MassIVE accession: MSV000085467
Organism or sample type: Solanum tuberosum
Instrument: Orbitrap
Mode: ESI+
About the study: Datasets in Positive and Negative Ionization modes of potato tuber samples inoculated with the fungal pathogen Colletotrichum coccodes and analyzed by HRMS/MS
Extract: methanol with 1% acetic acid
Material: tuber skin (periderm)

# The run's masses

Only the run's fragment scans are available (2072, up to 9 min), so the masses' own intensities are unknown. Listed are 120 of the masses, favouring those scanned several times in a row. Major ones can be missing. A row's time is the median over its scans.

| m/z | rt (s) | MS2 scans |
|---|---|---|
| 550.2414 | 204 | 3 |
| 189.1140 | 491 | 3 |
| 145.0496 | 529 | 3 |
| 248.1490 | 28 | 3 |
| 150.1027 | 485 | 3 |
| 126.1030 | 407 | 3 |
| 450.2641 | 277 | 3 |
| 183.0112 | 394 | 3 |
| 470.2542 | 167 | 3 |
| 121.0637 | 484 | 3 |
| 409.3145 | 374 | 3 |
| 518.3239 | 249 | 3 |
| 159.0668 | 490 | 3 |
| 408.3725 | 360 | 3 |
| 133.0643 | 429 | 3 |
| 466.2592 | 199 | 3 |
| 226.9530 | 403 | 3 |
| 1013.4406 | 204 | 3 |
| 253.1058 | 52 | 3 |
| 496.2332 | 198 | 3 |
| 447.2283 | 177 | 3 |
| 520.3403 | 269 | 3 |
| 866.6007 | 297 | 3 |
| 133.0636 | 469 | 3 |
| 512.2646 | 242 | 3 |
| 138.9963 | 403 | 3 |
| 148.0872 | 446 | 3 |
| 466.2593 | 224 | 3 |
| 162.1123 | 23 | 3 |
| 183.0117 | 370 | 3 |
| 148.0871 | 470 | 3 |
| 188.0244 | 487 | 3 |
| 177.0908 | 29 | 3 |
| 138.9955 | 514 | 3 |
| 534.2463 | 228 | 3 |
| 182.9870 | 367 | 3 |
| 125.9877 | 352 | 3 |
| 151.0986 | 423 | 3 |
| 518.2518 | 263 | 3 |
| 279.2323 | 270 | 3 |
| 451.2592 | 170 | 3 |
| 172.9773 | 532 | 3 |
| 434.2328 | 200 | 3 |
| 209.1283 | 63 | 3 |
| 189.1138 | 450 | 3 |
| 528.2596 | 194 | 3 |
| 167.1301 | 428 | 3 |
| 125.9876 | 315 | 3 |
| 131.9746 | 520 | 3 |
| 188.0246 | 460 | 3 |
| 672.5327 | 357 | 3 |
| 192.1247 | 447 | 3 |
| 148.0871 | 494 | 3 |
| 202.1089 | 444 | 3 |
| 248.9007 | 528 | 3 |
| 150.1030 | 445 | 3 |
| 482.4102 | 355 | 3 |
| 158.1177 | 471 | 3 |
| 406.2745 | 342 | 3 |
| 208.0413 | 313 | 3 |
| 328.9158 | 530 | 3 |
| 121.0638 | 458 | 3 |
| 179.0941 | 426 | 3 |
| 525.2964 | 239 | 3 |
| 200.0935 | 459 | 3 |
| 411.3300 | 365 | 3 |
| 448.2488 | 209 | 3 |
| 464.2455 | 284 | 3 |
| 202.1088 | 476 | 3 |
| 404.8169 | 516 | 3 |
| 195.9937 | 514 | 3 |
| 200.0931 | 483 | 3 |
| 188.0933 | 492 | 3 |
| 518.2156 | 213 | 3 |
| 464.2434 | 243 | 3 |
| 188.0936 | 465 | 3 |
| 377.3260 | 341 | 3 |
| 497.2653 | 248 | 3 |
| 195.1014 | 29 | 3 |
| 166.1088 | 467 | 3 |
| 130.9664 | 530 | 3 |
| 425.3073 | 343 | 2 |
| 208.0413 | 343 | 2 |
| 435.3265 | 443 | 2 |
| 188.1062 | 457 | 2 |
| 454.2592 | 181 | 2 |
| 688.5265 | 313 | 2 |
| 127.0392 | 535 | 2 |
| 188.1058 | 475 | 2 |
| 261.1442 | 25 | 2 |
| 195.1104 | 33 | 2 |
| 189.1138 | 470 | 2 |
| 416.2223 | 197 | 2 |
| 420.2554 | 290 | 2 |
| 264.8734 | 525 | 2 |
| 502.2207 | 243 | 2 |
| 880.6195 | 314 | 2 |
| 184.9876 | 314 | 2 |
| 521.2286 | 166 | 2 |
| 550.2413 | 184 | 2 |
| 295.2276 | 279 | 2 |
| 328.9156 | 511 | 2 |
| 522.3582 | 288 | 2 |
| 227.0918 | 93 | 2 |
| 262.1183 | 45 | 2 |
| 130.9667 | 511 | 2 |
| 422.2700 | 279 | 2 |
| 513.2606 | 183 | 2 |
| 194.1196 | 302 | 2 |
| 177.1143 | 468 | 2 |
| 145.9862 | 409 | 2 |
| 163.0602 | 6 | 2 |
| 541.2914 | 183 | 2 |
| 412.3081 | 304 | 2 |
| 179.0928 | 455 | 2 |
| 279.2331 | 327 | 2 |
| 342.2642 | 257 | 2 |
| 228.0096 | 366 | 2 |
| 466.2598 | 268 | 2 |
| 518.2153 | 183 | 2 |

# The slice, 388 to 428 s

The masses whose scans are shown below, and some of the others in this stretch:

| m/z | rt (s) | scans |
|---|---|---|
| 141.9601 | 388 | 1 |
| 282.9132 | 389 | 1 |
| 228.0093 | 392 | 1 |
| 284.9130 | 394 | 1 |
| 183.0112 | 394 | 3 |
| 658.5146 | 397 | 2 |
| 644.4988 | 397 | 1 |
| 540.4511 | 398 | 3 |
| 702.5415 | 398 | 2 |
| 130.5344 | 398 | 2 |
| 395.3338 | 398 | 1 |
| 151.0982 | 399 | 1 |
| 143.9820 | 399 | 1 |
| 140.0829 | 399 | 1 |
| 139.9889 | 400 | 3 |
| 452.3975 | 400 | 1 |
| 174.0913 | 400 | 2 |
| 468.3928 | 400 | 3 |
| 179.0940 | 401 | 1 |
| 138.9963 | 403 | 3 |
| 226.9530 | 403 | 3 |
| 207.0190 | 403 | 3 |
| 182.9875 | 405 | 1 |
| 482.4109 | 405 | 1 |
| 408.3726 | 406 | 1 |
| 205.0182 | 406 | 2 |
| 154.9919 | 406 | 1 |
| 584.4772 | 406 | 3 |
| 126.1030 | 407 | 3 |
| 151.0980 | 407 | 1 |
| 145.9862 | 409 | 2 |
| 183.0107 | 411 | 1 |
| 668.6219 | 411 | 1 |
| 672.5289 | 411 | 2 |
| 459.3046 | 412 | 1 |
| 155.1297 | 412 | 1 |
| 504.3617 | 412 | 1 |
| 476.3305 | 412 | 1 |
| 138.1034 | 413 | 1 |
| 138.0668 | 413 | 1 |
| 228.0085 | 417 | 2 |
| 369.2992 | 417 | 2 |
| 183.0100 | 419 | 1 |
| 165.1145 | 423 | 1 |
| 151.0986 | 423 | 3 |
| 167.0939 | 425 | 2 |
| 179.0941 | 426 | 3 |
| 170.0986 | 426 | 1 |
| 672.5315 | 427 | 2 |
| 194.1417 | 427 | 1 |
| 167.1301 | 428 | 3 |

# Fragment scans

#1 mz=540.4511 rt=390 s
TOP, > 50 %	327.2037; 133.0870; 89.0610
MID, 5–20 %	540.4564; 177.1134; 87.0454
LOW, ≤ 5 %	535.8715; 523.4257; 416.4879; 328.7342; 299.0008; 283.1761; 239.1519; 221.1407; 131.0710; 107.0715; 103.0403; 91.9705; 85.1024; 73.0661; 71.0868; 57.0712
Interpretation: Tentatively CCCCCCCCCCCCCCOCCOCCOCCOCCOCCOCCOCCO or a related isomer (C28H58O8, [M+NH4]+). Likely class: Organooxygen compounds.
Peaks:
  327.2037: C14H31O8+
  107.0715: C4H11O3+
  87.0454: C4H7O2+

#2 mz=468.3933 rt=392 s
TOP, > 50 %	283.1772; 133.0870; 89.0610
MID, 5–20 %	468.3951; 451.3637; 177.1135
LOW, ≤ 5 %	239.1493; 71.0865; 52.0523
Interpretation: Ion C24H54NO7+, likely [M+NH4]+ of C24H50O7; structure open. Likely class: Organooxygen compounds.
Candidates for C24H50O7 [M+NH4]+, with the chance of each:
  Hexaethylene glycol monododecyl ether, CCCCCCCCCCCCOCCOCCOCCOCCOCCOCCO (0.14)
  CCCCCCCCCCC(C)OCCOCCOCCOCCOCCOCCO (in silico) (0.10)
  CC(C)CC(C)CC(CC(C)C)OCCOCCOCCOCCOCCOCCO (0.05)
  not listed (0.71)
Peaks:
  468.3951: precursor
  451.3637: C24H51O7+ (NH3 lost)
  283.1772: C12H27O7+
  239.1493: C10H23O6+

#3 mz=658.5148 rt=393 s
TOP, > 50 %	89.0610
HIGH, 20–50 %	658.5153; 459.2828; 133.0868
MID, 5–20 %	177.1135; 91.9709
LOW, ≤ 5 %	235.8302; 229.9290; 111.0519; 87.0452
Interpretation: Ion C33H72NO11+, likely [M+NH4]+ of C33H68O11; structure open. Likely class: Organooxygen compounds.
Candidates for C33H68O11 [M+NH4]+, with the chance of each:
  C13-Alcohol-10-ethoxylate, CCCCCCCCCCCCCOCCOCCOCCOCCOCCOCCOCCOCCOCCOCCO (0.23)
  CCCCCCCCCCCC(C)OCCOCCOCCOCCOCCOCCOCCOCCOCCOCCO (0.20)
  CC(C)CCCCCCCCCCOCCOCCOCCOCCOCCOCCOCCOCCOCCOCCO (0.05)
  not listed (0.52)
Peaks:
  658.5153: precursor
  459.2828: C20H43O11+
  177.1135: C8H17O4+
  133.0868: C6H13O3+
  89.0610: C4H9O2+
  87.0452: C4H7O2+

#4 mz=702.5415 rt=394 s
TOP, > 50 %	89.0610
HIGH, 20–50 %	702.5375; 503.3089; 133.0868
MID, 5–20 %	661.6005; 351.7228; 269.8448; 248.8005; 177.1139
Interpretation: Tentative composition C35H76NO12+.
Candidates for C35H72O12 [M+NH4]+, with the chance of each:
  CCCCCCCCCCCCCOCCOCCOCCOCCOCCOCCOCCOCCOCCOCCOCCO (0.41)
  not listed (0.59)
Peaks:
  702.5375: precursor
  503.3089: C22H47O12+
  177.1139: C8H17O4+
  133.0868: C6H13O3+
  89.0610: C4H9O2+

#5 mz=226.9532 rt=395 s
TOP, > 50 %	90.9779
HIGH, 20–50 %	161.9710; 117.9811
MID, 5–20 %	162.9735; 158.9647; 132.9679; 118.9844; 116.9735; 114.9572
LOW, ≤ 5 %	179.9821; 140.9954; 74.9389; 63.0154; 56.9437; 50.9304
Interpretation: Reads as salt cluster ion.

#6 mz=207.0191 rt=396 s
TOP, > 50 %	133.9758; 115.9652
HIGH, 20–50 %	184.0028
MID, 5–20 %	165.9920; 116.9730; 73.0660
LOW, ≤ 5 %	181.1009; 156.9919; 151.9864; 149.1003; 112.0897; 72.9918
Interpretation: Reads as inorganic or metal-containing ion.

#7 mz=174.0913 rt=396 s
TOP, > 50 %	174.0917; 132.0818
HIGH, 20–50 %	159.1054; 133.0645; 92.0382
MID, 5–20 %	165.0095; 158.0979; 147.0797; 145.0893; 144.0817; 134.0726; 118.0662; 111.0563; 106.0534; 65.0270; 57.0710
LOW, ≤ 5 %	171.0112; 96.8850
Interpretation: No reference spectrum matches. Formula: undetermined. Mass differences fit CH2O to 144.0817, C2H2O to 132.0818. By mass alone: 158.0979 C11H12N+, 144.0817 C10H10N+, 132.0818 C9H10N+, 118.0662 C8H8N+, 57.0710 C4H9+.

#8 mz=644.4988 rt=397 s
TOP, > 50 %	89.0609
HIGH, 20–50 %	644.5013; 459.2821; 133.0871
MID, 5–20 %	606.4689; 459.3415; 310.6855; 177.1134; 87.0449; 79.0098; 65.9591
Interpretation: Ion C32H70NO11+, likely [M+NH4]+ of C32H66O11; structure open. Likely class: Organooxygen compounds.
Candidates for C32H66O11 [M+NH4]+, with the chance of each:
  CCCCCCCCCCCCOCCOCCOCCOCCOCCOCCOCCOCCOCCOCCO (0.37)
  CC(C)CC(C)CC(CC(C)C)OCCOCCOCCOCCOCCOCCOCCOCCOCCOCCO (0.06)
  CCCCCCCCCCC(C)OCCOCCOCCOCCOCCOCCOCCOCCOCCOCCO (in silico) (0.04)
  not listed (0.53)
Peaks:
  644.5013: precursor
  459.2821: C20H43O11+
  177.1134: C8H17O4+
  133.0871: C6H13O3+
  89.0609: C4H9O2+
  87.0449: C4H7O2+

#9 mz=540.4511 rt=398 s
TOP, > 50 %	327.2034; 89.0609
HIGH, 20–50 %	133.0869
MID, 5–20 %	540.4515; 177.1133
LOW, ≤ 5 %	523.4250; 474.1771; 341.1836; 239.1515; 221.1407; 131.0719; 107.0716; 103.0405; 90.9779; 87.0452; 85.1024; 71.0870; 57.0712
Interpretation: Tentatively CCCCCCCCCCCCCCOCCOCCOCCOCCOCCOCCOCCO or a related isomer (C28H58O8, [M+NH4]+). Likely class: Organooxygen compounds.
Peaks:
  540.4515: precursor
  327.2034: C14H31O8+
  87.0452: C4H7O2+

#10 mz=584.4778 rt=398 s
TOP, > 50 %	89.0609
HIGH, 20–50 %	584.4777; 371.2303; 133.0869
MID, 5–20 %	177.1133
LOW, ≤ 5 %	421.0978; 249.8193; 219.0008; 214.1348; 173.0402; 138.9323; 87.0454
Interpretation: Tentatively CCCCCCCCCCCCCCOCCOCCOCCOCCOCCOCCOCCOCCO or a related isomer (C30H62O9, [M+NH4]+). Likely class: Organooxygen compounds.
Peaks:
  584.4777: precursor
  371.2303: C16H35O9+
  177.1133: C8H17O4+
  133.0869: C6H13O3+
  89.0609: C4H9O2+

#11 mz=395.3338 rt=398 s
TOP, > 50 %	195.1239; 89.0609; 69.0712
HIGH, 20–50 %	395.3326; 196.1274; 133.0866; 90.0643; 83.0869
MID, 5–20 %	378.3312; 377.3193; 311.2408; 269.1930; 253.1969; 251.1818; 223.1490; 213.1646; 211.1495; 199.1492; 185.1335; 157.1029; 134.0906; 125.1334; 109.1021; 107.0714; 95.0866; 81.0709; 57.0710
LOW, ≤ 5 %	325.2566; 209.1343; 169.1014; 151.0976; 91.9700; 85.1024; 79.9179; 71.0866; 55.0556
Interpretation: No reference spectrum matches. Formula: undetermined. By mass alone: 125.1334 C9H17+, 109.1021 C8H13+, 95.0866 C7H11+, 89.0609 C4H9O2+, 83.0869 C6H11+, 81.0709 C6H9+, 69.0712 C5H9+, 57.0710 C4H9+. Possible markers: 89.0609 (polyethylene glycol unit).

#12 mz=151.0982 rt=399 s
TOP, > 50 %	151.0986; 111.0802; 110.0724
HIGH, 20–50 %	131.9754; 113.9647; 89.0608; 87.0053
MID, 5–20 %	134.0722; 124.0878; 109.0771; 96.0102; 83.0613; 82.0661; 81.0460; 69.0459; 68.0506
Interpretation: Tentative composition C7H11N4+.
Peaks:
  151.0986: precursor
  134.0722: C7H8N3+ (NH3 lost)
  124.0878: C6H10N3+ (HCN lost)
  110.0724: C5H8N3+ (C2H3N lost)
  109.0771: C6H9N2+ (CH2N2 lost)
  83.0613: C4H7N2+ (C3H4N2 lost)
  82.0661: C5H8N+ (C2H3N3 lost)
  81.0460: C4H5N2+ (C3H6N2 lost)
  69.0459: C3H5N2+ (C4H6N2 lost)
  68.0506: C4H6N+ (C3H5N3 lost)

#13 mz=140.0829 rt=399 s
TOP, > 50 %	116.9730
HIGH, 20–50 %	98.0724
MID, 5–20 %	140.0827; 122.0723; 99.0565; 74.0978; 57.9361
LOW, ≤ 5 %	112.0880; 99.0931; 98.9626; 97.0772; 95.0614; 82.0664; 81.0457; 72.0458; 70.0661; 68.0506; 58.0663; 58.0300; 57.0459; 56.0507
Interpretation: Ion C6H10N3O+, likely [M+H]+ of C6H9N3O; structure open. Much of the strong signal is not assigned to this ion.

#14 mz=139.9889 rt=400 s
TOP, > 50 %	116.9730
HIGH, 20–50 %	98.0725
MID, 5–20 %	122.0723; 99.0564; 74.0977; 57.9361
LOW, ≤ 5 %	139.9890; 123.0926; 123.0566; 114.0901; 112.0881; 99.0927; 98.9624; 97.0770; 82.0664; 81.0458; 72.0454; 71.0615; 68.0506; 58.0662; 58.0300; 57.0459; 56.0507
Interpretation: Likely nickel adduct ion: NiC4H6N2+.

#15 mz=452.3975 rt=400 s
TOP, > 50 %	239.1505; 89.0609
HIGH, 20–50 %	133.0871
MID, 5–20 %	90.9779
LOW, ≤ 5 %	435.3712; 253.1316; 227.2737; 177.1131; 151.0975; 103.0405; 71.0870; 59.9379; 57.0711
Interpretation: Likely CCCCCCCCCCCCCCOCCOCCOCCOCCOCCO or a close isomer (C24H50O6, [M+NH4]+). Likely class: Organooxygen compounds.
Peaks:
  435.3712: C24H51O6+ (NH3 lost)
  239.1505: C10H23O6+

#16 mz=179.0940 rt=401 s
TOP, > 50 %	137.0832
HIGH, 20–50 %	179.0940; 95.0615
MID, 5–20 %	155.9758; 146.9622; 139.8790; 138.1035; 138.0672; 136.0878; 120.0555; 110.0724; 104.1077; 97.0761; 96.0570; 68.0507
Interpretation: Ion C8H11N4O+, likely [M+H]+ of C8H10N4O; structure open.
Peaks:
  179.0940: precursor
  138.0672: C6H8N3O+ (C2H3N lost)
  137.0832: C6H9N4+ (C2H2O lost)
  136.0878: C7H10N3+ (HNCO lost)
  120.0555: C6H6N3+ (C2H5NO lost)
  110.0724: C5H8N3+ (C3H3NO lost)
  97.0761: C5H9N2+ (C3H2N2O lost)
  95.0615: C5H7N2+ (C3H4N2O lost)
  68.0507: C4H6N+

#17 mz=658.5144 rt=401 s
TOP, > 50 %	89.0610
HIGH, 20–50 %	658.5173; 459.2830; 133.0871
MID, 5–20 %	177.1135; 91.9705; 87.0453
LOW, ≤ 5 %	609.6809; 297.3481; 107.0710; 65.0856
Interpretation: Ion C33H72NO11+, likely [M+NH4]+ of C33H68O11; structure open. Likely class: Organooxygen compounds.
Candidates for C33H68O11 [M+NH4]+, with the chance of each:
  C13-Alcohol-10-ethoxylate, CCCCCCCCCCCCCOCCOCCOCCOCCOCCOCCOCCOCCOCCOCCO (0.23)
  CCCCCCCCCCCC(C)OCCOCCOCCOCCOCCOCCOCCOCCOCCOCCO (0.20)
  CC(C)CCCCCCCCCCOCCOCCOCCOCCOCCOCCOCCOCCOCCOCCO (0.05)
  not listed (0.52)
Peaks:
  658.5173: precursor
  459.2830: C20H43O11+
  177.1135: C8H17O4+
  133.0871: C6H13O3+
  89.0610: C4H9O2+
  87.0453: C4H7O2+

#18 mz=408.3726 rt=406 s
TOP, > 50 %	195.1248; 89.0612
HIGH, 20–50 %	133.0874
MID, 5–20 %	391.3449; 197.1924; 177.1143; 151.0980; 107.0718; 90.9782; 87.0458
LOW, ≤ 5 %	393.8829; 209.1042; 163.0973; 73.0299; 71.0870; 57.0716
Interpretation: Ion C22H50NO5+, likely [M+NH4]+ of C22H46O5; structure open. Likely class: Organooxygen compounds.
Candidates for C22H46O5 [M+NH4]+, with the chance of each:
  2-[2-[2-(2-tetradecoxyethoxy)ethoxy]ethoxy]ethanol, CCCCCCCCCCCCCCOCCOCCOCCOCCO (0.15)
  CCCCCCCCCCCCC(C)OCCOCCOCCOCCO (in silico) (0.03)
  not listed (0.82)
Peaks:
  391.3449: C22H47O5+ (NH3 lost)
  195.1248: C8H19O5+
  151.0980: C6H15O4+
  107.0718: C4H11O3+

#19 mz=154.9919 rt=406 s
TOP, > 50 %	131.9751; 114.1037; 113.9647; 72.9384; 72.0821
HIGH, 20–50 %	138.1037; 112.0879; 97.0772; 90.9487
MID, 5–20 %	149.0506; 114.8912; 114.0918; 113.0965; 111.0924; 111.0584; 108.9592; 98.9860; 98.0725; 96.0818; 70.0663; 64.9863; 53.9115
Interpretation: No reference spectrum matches. Formula: undetermined.

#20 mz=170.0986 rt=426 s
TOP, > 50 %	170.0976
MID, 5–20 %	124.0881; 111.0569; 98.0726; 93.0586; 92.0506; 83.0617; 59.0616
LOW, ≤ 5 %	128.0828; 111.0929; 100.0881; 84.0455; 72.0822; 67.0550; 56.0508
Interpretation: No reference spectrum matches. Formula: undetermined. Mass differences fit C6H6 to 92.0506. By mass alone: 92.0506 C6H6N+, 67.0550 C5H7+.

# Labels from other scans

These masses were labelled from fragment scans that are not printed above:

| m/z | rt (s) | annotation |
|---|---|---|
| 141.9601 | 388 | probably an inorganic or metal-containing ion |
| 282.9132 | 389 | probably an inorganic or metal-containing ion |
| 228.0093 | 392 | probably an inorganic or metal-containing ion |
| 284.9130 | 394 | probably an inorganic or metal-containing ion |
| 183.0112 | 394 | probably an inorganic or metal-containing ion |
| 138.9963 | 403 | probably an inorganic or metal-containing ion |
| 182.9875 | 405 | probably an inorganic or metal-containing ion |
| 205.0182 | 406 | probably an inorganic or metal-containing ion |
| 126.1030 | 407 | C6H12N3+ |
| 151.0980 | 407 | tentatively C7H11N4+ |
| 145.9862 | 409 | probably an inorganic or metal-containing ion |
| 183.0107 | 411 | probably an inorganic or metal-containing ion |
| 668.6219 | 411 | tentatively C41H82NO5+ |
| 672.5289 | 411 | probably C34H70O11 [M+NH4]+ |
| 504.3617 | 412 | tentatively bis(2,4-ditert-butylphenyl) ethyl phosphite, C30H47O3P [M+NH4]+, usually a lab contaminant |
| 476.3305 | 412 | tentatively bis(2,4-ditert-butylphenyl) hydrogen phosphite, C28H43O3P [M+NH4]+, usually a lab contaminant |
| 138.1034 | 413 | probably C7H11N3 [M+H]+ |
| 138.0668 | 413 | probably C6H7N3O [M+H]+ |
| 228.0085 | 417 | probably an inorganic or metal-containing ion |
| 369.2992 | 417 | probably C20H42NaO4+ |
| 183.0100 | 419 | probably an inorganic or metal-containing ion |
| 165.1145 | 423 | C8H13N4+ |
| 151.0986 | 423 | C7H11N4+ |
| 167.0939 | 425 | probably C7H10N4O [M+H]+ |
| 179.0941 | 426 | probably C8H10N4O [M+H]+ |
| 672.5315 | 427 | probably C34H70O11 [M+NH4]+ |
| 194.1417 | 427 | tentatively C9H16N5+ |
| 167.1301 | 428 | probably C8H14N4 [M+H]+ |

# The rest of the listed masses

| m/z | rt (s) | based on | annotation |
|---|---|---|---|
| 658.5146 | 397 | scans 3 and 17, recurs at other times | probably C33H68O11 [M+NH4]+ (perhaps background, or a peak's tail) |
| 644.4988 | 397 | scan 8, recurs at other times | probably C32H66O11 [M+NH4]+ (perhaps background, or a peak's tail) |
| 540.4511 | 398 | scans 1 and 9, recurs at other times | tentatively CCCCCCCCCCCCCCOCCOCCOCCOCCOCCOCCOCCO or an isomer, C28H58O8 [M+NH4]+, usually a lab contaminant (perhaps background, or a peak's tail) |
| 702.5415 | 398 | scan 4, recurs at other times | tentatively C35H76NO12+ (perhaps background, or a peak's tail) |
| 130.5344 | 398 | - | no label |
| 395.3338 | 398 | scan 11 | no label |
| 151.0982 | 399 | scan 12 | tentatively C7H11N4+ |
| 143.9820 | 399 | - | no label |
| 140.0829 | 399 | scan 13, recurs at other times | probably C6H9N3O [M+H]+ (the spectrum may be mixed) (perhaps background, or a peak's tail) |
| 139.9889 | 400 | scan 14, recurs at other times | probably a nickel adduct ion (perhaps background, or a peak's tail) |
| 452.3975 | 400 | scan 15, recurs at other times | likely CCCCCCCCCCCCCCOCCOCCOCCOCCOCCO or an isomer, C24H50O6 [M+NH4]+, usually a lab contaminant (perhaps background, or a peak's tail) |
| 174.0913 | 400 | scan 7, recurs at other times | no label (perhaps background, or a peak's tail) |
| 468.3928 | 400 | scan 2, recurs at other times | probably C24H50O7 [M+NH4]+ (perhaps background, or a peak's tail) |
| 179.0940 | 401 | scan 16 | probably C8H10N4O [M+H]+ |
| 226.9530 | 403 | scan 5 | probably a salt cluster ion |
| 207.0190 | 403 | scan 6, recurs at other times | probably an inorganic or metal-containing ion (perhaps background, or a peak's tail) |
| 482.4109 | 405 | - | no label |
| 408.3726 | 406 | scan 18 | probably C22H46O5 [M+NH4]+ |
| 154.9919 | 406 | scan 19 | no label |
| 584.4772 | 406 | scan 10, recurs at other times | tentatively CCCCCCCCCCCCCCOCCOCCOCCOCCOCCOCCOCCOCCO or an isomer, C30H62O9 [M+NH4]+, usually a lab contaminant (perhaps background, or a peak's tail) |
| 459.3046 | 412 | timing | probably [M+H]+ of the molecule that gives 476.3305 (C28H43O3P), usually a lab contaminant |
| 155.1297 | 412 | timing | probably [M+NH4]+ of the molecule that gives 138.1034 (C7H11N3) |
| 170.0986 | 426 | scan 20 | no label |

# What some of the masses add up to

- At 412 s, 2 masses probably come from one molecule, tentatively bis(2,4-ditert-butylphenyl) hydrogen phosphite (C28H43O3P), usually a lab contaminant: 476.3305 [M+NH4]+ and 459.3046 [M+H]+.
- At 413 s, 2 masses probably come from one molecule, C7H11N3: 138.1034 [M+H]+ and 155.1297 [M+NH4]+.